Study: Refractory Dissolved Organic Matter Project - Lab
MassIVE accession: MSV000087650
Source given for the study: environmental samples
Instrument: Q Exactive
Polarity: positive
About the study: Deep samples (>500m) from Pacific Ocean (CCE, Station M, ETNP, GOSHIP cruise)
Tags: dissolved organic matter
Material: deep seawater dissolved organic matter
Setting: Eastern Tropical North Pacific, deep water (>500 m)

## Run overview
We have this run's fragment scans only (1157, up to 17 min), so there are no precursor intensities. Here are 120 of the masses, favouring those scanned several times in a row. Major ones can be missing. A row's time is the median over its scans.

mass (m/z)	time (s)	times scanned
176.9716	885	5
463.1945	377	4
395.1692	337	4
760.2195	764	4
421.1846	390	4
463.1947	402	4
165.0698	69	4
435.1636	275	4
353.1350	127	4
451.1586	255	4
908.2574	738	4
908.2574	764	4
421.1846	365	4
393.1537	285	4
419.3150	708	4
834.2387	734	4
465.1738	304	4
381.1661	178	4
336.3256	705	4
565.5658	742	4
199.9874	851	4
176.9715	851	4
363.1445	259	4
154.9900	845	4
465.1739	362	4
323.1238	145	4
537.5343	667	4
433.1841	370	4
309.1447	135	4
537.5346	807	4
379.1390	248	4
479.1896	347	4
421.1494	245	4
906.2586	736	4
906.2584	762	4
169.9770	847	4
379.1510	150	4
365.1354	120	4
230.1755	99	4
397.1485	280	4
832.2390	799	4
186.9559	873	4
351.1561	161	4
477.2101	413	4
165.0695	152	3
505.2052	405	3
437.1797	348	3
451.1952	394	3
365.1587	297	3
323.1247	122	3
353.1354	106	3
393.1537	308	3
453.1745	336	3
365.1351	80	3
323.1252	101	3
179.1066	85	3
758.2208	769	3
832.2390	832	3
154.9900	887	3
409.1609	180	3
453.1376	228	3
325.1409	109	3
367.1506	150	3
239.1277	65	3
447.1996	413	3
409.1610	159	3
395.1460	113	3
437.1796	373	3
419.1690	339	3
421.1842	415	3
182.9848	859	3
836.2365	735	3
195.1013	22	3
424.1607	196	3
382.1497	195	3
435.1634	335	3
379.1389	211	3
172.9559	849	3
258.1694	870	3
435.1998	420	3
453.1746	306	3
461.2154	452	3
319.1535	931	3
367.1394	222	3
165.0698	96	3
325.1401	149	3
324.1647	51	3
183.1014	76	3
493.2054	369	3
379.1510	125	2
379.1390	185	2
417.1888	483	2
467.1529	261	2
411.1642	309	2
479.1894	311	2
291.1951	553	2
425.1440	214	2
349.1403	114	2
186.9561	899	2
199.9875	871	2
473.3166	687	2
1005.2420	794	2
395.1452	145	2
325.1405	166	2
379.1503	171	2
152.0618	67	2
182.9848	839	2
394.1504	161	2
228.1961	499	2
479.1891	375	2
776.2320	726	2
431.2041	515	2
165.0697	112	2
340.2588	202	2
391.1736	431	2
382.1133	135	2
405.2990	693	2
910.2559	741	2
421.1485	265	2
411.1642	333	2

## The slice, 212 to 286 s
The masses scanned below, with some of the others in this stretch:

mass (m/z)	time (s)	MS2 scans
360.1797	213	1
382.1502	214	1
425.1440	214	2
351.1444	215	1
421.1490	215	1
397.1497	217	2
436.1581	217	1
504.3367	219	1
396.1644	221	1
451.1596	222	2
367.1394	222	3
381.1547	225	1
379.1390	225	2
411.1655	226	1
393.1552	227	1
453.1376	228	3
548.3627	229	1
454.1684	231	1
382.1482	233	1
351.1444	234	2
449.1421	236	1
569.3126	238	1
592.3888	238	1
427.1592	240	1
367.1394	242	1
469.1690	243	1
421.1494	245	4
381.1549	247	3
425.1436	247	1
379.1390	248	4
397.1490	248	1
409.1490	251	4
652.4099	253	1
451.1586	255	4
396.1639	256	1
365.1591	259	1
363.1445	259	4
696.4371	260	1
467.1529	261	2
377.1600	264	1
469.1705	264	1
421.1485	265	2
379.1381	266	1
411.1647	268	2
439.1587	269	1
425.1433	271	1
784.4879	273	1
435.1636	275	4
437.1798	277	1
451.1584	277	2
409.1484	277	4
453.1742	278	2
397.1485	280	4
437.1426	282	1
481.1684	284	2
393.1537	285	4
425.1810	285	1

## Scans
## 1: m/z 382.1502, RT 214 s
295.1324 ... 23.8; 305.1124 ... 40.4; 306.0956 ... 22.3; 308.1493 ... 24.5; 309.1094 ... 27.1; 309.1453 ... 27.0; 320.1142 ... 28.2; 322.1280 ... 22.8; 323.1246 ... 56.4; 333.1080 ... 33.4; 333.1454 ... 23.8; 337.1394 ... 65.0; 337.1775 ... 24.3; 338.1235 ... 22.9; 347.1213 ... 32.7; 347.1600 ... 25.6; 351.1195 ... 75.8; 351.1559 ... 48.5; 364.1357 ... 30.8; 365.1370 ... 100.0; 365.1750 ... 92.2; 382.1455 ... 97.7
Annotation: Neutral losses: C2H4O2 to 322.1280, C2H2O3 to 308.1493.

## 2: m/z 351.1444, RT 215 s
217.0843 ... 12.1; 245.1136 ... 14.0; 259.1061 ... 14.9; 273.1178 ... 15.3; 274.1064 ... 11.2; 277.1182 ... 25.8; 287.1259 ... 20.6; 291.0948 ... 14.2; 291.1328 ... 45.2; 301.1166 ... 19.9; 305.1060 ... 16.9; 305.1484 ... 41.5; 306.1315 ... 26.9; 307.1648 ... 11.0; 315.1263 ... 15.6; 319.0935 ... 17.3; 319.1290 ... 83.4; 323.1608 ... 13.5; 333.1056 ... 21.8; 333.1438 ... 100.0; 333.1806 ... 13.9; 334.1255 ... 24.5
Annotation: Best ion formula, uncertain: C18H23O7+. A better scan would help confirm this.

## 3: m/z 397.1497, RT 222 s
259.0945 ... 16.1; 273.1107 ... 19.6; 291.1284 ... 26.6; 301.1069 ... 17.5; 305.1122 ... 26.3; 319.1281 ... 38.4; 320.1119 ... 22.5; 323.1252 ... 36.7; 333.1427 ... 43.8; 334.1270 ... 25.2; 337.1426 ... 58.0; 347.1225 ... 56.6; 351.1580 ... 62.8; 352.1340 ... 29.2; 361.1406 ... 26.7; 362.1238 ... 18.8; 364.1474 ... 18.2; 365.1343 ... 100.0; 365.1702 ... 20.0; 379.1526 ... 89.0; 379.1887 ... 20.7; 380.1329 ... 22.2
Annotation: Likely metal adduct ion. Confidence 0.71.

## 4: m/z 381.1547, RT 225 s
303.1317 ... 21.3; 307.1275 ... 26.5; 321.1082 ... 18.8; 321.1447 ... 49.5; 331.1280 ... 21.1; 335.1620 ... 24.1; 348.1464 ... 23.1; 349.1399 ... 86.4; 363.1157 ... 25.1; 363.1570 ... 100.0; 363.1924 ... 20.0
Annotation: Ion formula C19H25O8+; adduct and structure open. A better scan would help confirm this.

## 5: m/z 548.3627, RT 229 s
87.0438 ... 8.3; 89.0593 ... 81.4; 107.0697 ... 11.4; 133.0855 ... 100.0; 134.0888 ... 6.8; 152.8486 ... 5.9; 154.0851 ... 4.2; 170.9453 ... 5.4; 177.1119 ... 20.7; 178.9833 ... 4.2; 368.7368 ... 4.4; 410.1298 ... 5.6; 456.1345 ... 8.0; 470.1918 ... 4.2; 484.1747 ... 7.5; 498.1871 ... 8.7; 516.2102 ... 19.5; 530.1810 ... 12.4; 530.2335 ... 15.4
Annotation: Best ion formula, uncertain: C24H54NO12+. Confidence 0.55.
Peak assignments: 87.0438: C4H7O2+; 89.0593: C4H9O2+; 107.0697: C4H11O3+; 133.0855: C6H13O3+; 154.0851: C8H12NO2+; 177.1119: C8H17O4+

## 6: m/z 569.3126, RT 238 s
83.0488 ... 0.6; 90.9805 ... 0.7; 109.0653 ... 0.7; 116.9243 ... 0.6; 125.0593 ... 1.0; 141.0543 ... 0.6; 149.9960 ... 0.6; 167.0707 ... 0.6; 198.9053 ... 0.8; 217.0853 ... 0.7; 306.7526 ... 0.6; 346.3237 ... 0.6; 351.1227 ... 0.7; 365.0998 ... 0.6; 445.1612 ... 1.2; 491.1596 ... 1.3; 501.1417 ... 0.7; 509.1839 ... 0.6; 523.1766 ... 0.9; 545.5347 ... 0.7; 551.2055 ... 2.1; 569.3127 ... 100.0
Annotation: Ion formula C24H50NaO13+; adduct and structure open. Another ion of the same compound would help confirm this.

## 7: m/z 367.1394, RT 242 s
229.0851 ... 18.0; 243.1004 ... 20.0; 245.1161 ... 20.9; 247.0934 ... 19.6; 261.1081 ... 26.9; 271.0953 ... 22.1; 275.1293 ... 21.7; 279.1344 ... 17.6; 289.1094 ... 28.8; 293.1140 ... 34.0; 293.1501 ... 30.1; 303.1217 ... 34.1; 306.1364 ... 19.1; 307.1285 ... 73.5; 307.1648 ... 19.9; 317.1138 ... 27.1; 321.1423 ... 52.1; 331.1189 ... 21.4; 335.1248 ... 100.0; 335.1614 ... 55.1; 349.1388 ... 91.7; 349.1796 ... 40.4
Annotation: Probably not a sample metabolite as such: calcium adduct ion, CaC13H26N3O5Na+. Confidence 0.56.

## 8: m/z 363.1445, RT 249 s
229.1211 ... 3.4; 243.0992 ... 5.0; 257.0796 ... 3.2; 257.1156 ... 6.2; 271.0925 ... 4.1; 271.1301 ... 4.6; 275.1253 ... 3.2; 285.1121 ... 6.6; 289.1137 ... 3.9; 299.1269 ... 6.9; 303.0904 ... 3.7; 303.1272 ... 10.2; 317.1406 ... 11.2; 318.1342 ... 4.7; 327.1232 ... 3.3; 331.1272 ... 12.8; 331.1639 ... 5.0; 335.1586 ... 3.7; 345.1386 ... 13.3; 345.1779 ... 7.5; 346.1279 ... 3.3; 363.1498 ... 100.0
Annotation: Neutral losses: 2 H2O to 327.1232, CH2O2 + H2O to 299.1269.

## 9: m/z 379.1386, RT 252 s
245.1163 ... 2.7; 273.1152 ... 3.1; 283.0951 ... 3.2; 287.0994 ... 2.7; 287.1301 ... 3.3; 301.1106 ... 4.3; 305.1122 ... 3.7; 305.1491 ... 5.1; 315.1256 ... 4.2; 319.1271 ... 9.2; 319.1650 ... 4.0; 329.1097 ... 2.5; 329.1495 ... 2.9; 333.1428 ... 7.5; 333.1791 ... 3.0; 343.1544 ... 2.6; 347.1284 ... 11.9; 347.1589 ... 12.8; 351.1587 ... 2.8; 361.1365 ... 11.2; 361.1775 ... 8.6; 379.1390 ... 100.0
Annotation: Ion formula C19H23O8+; adduct and structure open. A better scan would help confirm this.

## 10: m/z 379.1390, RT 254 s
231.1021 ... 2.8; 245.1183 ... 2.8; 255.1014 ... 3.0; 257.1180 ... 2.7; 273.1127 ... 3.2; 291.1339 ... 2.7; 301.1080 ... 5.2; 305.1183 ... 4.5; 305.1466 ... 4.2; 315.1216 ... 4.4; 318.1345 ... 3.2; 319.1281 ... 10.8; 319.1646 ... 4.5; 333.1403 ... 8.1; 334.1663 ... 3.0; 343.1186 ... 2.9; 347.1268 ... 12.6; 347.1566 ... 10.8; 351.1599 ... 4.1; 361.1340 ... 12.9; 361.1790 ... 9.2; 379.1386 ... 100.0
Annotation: Best ion formula, uncertain: C19H23O8+. A better scan would help confirm this.

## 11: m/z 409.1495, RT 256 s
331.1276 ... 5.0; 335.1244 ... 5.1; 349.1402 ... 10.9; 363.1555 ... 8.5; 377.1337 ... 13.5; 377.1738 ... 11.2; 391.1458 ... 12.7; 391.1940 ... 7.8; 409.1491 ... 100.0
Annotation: Ion formula C20H25O9+; adduct and structure open. A better scan would help confirm this.

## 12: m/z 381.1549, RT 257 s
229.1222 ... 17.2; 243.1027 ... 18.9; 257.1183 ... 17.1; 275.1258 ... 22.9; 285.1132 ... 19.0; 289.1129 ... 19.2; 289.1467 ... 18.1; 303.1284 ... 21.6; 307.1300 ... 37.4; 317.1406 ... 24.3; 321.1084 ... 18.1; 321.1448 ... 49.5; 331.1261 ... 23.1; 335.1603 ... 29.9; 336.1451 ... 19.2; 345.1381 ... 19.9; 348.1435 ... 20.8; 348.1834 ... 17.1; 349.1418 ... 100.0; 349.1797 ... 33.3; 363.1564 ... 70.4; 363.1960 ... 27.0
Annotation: Best ion formula, uncertain: C19H25O8+. A better scan would help confirm this.

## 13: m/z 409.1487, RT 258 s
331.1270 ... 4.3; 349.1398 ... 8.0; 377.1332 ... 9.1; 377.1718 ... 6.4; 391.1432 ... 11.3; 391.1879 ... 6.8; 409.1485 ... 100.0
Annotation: Ion formula C20H25O9+; adduct and structure open. A better scan would help confirm this.

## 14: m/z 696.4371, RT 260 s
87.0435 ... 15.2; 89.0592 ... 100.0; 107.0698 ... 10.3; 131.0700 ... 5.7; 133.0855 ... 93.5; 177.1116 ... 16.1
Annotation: Likely HO-PEG15-OH, OCCOCCOCCOCCOCCOCCOCCOCCOCCOCCOCCOCCOCCOCCOCCO (C30H62O16, [M+NH4]+). Confidence 0.89. Class: Organooxygen compounds.
Possible structures for C30H62O16 [M+NH4]+ (probability): HO-PEG15-OH, OCCOCCOCCOCCOCCOCCOCCOCCOCCOCCOCCOCCOCCOCCOCCO 89%; something else 11%
Peak assignments: 87.0435: C4H7O2+; 89.0592: C4H9O2+; 107.0698: C4H11O3+; 131.0700: C6H11O3+; 133.0855: C6H13O3+; 177.1116: C8H17O4+

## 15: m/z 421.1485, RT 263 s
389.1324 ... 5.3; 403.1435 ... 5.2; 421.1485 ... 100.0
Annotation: Ion formula C21H25O9+; adduct and structure open. A better scan would help confirm this.

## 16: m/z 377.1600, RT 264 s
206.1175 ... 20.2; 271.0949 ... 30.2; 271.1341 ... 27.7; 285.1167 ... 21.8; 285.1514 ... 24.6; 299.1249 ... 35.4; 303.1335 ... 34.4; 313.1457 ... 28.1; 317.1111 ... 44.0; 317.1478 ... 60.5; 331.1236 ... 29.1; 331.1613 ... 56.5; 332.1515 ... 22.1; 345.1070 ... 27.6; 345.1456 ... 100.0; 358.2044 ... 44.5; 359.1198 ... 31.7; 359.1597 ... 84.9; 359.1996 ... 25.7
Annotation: Best ion formula, uncertain: C20H25O7+. A better scan would help confirm this.

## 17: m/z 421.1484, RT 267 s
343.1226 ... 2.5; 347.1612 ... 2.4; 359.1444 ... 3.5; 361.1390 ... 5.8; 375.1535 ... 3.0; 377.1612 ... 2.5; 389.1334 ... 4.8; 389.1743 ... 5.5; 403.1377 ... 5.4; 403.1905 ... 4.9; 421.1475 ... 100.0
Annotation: Ion formula C21H25O9+; adduct and structure open. A better scan would help confirm this.

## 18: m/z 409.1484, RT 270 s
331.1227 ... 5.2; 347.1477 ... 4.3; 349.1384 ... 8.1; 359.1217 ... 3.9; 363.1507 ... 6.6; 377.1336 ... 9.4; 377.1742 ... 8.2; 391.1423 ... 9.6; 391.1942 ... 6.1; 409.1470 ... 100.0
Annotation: Ion formula C20H25O9+; adduct and structure open. A better scan would help confirm this.

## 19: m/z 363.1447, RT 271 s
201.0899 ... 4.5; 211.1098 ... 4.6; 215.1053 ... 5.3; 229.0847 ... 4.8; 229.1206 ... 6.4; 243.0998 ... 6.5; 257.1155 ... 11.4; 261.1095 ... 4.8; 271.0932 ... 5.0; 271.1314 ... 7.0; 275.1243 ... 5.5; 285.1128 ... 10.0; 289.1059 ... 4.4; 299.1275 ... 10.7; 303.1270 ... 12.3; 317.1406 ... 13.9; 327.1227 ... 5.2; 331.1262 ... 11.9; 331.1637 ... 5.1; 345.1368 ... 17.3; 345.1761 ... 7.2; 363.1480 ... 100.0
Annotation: Neutral losses: 2 H2O to 327.1227, CH2O2 + H2O to 299.1275.

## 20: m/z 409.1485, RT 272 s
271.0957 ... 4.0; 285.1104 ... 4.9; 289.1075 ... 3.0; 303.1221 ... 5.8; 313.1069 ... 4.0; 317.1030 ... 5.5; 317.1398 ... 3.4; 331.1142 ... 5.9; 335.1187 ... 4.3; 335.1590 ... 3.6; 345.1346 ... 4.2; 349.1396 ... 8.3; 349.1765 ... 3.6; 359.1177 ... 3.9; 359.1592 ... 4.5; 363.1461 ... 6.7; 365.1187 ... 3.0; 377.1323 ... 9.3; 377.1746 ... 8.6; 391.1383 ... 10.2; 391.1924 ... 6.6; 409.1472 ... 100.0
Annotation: Best ion formula, uncertain: C20H25O9+.

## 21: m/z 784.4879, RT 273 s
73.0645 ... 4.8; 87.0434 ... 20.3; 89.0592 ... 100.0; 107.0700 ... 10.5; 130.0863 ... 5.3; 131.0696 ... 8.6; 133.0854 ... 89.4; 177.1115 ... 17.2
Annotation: Likely HO-PEG17-OH, OCCOCCOCCOCCOCCOCCOCCOCCOCCOCCOCCOCCOCCOCCOCCOCCOCCO (C34H70O18, [M+NH4]+). Confidence 0.86. Class: Organooxygen compounds.
Possible structures for C34H70O18 [M+NH4]+ (probability): HO-PEG17-OH, OCCOCCOCCOCCOCCOCCOCCOCCOCCOCCOCCOCCOCCOCCOCCOCCOCCO 86%; something else 14%
Peak assignments: 73.0645: C4H9O+; 87.0434: C4H7O2+; 89.0592: C4H9O2+; 107.0700: C4H11O3+; 131.0696: C6H11O3+; 133.0854: C6H13O3+; 177.1115: C8H17O4+

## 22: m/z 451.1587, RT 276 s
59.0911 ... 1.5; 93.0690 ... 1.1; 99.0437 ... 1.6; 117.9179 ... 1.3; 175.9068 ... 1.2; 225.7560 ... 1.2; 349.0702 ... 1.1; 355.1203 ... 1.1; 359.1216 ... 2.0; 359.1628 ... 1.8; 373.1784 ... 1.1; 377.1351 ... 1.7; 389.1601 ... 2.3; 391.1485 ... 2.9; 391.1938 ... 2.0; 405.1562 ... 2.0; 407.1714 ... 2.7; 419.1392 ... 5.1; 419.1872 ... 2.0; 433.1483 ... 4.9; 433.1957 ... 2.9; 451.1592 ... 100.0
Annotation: Best ion formula, uncertain: C22H27O10+.

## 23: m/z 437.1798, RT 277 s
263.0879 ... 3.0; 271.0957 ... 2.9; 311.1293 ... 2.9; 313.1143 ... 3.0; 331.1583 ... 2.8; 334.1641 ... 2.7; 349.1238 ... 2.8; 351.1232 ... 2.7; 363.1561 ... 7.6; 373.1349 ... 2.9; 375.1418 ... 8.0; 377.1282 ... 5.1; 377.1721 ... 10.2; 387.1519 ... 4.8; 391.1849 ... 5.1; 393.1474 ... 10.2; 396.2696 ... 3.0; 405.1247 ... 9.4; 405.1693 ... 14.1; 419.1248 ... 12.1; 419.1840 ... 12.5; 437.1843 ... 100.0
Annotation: Best ion formula, uncertain: C22H29O9+. A better scan would help confirm this.

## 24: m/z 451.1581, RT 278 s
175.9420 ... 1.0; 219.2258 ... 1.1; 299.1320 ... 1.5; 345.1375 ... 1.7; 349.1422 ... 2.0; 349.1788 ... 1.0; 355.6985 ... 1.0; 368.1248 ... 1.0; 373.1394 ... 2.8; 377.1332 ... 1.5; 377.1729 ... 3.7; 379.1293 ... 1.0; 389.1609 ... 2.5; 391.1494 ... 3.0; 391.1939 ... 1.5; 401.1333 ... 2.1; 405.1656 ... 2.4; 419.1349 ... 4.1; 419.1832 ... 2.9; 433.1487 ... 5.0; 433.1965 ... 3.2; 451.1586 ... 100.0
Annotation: Ion formula C22H27O10+; adduct and structure open. A better scan would help confirm this.

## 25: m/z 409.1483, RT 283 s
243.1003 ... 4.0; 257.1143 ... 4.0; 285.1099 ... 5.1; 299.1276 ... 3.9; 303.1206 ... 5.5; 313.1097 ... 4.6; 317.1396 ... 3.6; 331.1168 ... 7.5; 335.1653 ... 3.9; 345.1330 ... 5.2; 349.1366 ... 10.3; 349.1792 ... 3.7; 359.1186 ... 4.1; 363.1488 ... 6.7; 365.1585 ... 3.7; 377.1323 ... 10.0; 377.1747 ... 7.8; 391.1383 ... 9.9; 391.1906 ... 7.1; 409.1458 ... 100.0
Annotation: Best ion formula, uncertain: C20H25O9+.

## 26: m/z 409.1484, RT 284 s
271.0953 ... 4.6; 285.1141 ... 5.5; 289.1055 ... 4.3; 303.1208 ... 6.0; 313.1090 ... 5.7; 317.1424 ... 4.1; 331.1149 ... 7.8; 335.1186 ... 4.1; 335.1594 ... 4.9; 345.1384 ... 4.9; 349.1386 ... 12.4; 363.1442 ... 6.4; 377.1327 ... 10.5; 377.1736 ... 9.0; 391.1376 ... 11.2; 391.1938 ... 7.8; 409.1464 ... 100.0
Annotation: Best ion formula, uncertain: C20H25O9+.

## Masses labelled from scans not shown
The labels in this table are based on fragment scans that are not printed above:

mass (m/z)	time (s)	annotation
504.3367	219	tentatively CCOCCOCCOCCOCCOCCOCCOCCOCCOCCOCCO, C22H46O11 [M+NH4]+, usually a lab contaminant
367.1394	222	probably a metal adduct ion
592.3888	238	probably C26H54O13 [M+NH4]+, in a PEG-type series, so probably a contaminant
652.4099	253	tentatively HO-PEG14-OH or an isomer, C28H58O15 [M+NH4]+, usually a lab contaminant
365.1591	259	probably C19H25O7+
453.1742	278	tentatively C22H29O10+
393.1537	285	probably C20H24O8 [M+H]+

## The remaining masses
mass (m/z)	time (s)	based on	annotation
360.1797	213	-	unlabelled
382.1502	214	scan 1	unlabelled
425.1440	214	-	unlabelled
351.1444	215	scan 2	tentatively C18H23O7+
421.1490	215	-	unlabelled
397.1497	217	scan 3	probably a metal adduct ion
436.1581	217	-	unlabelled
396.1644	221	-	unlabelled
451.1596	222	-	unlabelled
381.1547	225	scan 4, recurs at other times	probably C19H25O8+ (perhaps background, or a peak's tail)
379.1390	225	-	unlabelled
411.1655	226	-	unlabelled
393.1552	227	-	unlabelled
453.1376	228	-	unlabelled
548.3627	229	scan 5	tentatively C24H54NO12+, in a PEG-type series, so probably a contaminant
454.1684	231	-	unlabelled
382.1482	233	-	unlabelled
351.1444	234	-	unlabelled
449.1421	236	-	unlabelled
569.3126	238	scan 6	probably C24H50NaO13+
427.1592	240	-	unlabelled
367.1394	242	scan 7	probably a calcium adduct ion
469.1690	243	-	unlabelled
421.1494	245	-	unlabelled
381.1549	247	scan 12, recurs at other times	tentatively C19H25O8+ (perhaps background, or a peak's tail)
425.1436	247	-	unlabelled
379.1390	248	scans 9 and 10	probably C19H23O8+
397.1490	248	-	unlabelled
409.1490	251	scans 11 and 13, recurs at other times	probably C20H25O9+ (perhaps background, or a peak's tail)
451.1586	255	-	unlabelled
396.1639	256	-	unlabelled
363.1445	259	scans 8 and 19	unlabelled
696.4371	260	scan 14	likely HO-PEG15-OH, C30H62O16 [M+NH4]+, usually a lab contaminant
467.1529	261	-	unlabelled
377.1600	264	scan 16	tentatively C20H25O7+
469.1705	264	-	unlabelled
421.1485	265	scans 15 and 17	probably C21H25O9+
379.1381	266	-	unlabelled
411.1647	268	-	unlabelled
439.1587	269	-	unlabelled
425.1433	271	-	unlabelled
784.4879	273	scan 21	likely HO-PEG17-OH, C34H70O18 [M+NH4]+, usually a lab contaminant
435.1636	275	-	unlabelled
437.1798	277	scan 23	tentatively C22H29O9+
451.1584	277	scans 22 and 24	tentatively C22H27O10+
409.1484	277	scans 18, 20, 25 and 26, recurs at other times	probably C20H25O9+ (perhaps background, or a peak's tail)
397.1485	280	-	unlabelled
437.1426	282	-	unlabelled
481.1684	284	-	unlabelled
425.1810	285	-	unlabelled